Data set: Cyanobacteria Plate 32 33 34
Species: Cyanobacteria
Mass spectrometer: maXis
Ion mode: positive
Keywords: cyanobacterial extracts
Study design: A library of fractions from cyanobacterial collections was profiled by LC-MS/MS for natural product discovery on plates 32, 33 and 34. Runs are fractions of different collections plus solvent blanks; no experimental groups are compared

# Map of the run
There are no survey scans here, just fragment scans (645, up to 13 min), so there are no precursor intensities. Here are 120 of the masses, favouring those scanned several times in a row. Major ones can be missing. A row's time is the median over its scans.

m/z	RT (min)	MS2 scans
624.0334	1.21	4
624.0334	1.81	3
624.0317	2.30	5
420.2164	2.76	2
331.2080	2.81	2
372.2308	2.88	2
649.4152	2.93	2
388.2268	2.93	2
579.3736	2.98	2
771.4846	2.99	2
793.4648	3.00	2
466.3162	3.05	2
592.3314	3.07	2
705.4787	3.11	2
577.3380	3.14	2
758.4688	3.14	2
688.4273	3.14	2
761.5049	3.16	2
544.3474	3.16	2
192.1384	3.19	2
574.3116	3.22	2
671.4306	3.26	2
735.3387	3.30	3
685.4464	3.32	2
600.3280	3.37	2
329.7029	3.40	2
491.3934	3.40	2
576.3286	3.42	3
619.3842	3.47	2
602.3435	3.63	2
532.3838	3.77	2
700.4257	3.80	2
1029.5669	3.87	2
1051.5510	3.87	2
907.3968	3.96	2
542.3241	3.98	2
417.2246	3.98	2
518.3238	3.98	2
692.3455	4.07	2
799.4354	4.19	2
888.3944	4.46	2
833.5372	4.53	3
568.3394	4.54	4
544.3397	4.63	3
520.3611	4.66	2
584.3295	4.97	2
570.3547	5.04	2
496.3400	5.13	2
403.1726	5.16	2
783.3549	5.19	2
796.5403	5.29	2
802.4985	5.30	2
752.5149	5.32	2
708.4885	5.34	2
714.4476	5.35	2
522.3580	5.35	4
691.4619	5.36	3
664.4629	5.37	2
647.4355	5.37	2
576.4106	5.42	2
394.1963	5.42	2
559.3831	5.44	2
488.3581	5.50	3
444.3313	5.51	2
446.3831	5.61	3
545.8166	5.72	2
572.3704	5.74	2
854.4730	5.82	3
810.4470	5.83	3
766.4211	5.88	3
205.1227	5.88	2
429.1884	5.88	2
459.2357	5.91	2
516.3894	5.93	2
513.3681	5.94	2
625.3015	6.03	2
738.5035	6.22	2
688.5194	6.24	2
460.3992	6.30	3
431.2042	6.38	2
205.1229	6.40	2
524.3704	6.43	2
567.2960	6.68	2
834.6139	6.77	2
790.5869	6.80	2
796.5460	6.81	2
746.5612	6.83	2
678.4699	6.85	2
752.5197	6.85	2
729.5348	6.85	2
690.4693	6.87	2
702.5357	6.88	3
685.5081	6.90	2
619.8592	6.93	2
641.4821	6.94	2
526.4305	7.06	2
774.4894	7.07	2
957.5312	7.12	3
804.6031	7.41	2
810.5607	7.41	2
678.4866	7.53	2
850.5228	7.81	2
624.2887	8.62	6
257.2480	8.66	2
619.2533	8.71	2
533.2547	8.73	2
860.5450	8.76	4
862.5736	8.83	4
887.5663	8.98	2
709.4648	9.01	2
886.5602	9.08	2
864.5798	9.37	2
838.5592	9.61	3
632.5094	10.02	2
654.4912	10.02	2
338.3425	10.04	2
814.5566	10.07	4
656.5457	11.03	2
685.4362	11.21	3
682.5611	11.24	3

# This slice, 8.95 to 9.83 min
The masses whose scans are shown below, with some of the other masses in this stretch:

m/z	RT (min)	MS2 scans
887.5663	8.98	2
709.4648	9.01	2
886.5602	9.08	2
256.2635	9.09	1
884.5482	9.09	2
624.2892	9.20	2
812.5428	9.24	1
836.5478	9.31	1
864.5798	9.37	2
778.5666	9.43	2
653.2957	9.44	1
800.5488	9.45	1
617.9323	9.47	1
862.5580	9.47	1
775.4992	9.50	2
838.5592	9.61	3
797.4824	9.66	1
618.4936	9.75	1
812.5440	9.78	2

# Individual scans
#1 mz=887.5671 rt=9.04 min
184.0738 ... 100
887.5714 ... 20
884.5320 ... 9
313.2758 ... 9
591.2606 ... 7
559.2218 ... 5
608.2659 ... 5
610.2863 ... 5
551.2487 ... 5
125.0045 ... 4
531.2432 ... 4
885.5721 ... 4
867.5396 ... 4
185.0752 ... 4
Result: Tentatively the lipid PC 42:10;O2 (C50H80NO10P, [M+H]+). The selected precursor is its M+1 isotope peak. (p = 0.59)

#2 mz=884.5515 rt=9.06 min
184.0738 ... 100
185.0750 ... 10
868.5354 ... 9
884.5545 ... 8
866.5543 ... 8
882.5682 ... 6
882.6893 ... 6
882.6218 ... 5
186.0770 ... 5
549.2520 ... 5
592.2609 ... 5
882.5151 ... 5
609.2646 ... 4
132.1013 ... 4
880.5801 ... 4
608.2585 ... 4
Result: C50H79NO10P+; most likely C50H78NO10P as [M+H]+. No structure assigned. A better scan would help confirm this. (p = 0.74).
Peaks:
- 884.5545 = precursor
- 184.0738 = C5H15NO4P+
- 132.1013 = C6H14NO2+

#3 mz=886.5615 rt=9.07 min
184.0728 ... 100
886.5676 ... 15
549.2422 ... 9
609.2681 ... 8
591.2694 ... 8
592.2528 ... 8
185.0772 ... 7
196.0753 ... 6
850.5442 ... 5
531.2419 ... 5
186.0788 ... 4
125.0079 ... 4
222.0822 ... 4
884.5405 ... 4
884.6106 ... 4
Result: Best ion formula, uncertain: C50H81NO10P+. (p = 0.83).
Peaks:
- 886.5676 = precursor
- 850.5442 = C50H77NO8P+
- 196.0753 = C13H10NO+
- 184.0728 = C5H15NO4P+

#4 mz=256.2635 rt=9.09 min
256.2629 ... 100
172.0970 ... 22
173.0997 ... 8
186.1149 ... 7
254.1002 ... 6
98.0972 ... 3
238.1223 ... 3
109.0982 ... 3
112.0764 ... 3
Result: Best ion formula, uncertain: C16H34NO+.

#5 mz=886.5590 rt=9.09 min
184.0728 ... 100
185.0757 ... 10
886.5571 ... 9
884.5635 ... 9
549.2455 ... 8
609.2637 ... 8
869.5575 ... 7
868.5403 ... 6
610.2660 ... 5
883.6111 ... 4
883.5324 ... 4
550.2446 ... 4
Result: Best ion formula, uncertain: C50H81NO10P+. (p = 0.83).
Peaks:
- 886.5571 = precursor
- 184.0728 = C5H15NO4P+

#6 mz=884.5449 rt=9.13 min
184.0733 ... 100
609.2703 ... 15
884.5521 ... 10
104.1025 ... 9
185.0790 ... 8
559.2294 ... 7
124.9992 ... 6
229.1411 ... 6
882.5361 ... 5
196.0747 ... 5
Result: C50H79NO10P+; most likely C50H78NO10P as [M+H]+. No structure assigned. (p = 0.82).
Peaks:
- 884.5521 = precursor
- 196.0747 = C6H15NO4P+
- 184.0733 = C5H15NO4P+
- 124.9992 = C2H6O4P+

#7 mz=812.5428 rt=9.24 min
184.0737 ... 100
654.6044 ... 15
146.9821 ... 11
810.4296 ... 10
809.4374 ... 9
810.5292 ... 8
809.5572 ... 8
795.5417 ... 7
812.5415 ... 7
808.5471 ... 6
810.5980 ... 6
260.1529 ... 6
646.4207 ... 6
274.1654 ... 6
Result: C44H79NO10P+; most likely C44H78NO10P as [M+H]+. No structure assigned. (p = 0.79). Class: Glycerophospholipids.
Peaks:
- 812.5415 = precursor
- 274.1654 = C13H24NO5+
- 184.0737 = C5H15NO4P+

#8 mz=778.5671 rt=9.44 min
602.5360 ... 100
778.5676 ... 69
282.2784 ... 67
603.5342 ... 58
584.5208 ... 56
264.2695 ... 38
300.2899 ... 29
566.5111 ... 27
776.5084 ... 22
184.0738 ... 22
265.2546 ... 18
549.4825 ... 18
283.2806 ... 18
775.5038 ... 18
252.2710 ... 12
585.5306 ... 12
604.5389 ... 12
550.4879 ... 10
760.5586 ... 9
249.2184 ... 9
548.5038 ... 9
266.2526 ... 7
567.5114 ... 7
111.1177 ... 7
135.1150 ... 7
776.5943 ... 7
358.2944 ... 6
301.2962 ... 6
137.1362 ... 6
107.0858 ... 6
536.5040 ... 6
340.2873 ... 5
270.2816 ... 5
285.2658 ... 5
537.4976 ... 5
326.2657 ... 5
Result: Mass differences fit C6H8O6 to 602.5360. By mass alone: 111.1177 C8H15+, 107.0858 C8H11+.

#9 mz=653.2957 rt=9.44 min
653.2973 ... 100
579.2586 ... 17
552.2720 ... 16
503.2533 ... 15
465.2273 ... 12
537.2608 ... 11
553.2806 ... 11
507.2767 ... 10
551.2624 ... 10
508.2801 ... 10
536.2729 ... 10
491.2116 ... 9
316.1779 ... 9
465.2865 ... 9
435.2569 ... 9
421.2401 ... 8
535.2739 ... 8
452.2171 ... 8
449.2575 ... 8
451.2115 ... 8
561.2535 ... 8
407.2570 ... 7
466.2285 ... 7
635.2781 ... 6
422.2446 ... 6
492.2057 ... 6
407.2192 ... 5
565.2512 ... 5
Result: C37H41N4O7+; most likely C37H40N4O7 as [M+H]+. No structure assigned. A better scan would help confirm this. (p = 0.74).
Peaks:
- 653.2973 = precursor
- 579.2586 = C34H35N4O5+
- 565.2512 = C35H35NO6+•
- 561.2535 = C34H33N4O4+
- 553.2806 = C33H37N4O4+
- 551.2624 = C30H37N3O7+•
- 537.2608 = C30H37N2O7+
- 452.2171 = C25H30N3O5+
- 422.2446 = C25H32N3O3+
- 407.2192 = C21H31N2O6+
- 316.1779 = C15H26NO6+

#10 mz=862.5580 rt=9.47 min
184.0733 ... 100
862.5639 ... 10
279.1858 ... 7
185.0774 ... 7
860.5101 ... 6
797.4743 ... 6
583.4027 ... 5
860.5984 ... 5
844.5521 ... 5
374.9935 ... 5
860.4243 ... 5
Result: C48H81NO10P+; most likely C48H80NO10P as [M+H]+. No structure assigned. (p = 0.74).
Peaks:
- 862.5639 = precursor
- 844.5521 = C48H79NO9P+
- 184.0733 = C5H15NO4P+

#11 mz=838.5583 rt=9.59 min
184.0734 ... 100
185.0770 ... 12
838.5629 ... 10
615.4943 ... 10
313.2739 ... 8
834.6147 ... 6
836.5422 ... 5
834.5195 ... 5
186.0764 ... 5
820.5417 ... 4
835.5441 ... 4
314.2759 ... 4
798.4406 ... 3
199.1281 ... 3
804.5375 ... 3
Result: Lipid PC 38:6;O2 (C46H80NO10P, [M+H]+); chains and positions are not fixed. (p = 1.00).
Peaks:
- 838.5629 = precursor
- 615.4943 = C39H68O3P+
- 313.2739 = C19H37O3+
- 184.0734 = C5H15NO4P+

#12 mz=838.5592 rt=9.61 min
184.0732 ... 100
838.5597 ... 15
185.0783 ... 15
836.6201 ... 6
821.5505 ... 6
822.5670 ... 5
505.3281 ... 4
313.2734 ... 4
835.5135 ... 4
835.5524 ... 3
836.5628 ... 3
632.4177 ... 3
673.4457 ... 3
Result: Best ion formula, uncertain: C46H81NO10P+. (p = 0.81). Class: Glycerophospholipids.
Peaks:
- 838.5597 = precursor
- 184.0732 = C5H15NO4P+

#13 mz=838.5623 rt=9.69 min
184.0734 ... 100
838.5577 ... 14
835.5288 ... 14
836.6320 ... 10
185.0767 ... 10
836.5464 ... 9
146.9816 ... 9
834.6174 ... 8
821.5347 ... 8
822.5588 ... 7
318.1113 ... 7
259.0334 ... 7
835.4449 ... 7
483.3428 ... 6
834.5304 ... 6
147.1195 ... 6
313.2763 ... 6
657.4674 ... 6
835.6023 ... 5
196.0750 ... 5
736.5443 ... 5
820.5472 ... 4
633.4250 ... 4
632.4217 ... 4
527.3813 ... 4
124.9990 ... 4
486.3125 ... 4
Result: C46H81NO10P+; most likely C46H80NO10P as [M+H]+. No structure assigned. (p = 0.81). Class: Glycerophospholipids.
Peaks:
- 838.5577 = precursor
- 821.5347 = C46H78O10P+
- 820.5472 = C46H79NO9P+
- 657.4674 = C40H66O5P+
- 313.2763 = C19H37O3+
- 184.0734 = C5H15NO4P+

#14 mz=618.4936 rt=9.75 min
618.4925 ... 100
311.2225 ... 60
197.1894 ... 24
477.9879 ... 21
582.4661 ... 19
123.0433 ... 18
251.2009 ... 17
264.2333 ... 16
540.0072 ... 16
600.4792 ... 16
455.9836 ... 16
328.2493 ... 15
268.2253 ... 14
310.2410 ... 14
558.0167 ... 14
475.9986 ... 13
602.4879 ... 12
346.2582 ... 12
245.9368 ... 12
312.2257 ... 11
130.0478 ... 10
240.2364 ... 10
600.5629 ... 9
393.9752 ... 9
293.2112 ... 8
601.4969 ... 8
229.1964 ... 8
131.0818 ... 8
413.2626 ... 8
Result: Best ion formula, uncertain: C34H68NO8+. A better scan would help confirm this.

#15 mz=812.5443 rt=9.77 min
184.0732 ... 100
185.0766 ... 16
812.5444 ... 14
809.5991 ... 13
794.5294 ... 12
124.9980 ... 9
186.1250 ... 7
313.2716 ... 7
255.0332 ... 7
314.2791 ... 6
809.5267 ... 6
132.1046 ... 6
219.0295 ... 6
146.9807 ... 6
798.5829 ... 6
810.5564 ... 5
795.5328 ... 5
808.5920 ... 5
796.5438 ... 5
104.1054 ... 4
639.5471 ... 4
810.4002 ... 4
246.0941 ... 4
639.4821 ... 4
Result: Probably PC 36:5;O2, C44H78NO10P, as [M+H]+. (p = 0.83).
Peaks:
- 812.5444 = precursor
- 639.5471 = C39H76O4P+
- 219.0295 = C11H7O5+
- 184.0732 = C5H15NO4P+

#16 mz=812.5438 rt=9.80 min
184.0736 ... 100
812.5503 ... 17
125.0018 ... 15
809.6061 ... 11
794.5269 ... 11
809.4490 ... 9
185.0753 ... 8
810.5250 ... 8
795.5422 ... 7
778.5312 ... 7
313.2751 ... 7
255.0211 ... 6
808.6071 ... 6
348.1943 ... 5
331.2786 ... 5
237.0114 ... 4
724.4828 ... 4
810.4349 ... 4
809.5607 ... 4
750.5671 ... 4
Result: Probably PC 36:5;O2, C44H78NO10P, as [M+H]+. (p = 0.79).
Peaks:
- 812.5503 = precursor
- 348.1943 = C16H31NO5P+
- 313.2751 = C19H37O3+
- 255.0211 = C14H8O3P+
- 184.0736 = C5H15NO4P+

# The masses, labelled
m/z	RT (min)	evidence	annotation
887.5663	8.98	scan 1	perhaps an isotope peak of C50H81NO10P+
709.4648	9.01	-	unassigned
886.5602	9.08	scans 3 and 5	tentatively C50H81NO10P+
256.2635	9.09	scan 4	tentatively C16H34NO+
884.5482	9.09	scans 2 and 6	probably C50H78NO10P [M+H]+
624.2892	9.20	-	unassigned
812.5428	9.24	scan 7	probably C44H78NO10P [M+H]+
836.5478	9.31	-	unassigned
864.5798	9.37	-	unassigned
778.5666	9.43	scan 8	unassigned
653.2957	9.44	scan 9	probably C37H40N4O7 [M+H]+
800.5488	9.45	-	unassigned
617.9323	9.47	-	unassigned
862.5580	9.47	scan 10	probably C48H80NO10P [M+H]+
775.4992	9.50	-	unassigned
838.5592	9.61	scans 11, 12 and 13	PC 38:6;O2, C46H80NO10P [M+H]+
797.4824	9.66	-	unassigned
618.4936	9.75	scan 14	tentatively C34H68NO8+
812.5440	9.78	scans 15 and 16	likely PC 36:5;O2, C44H78NO10P [M+H]+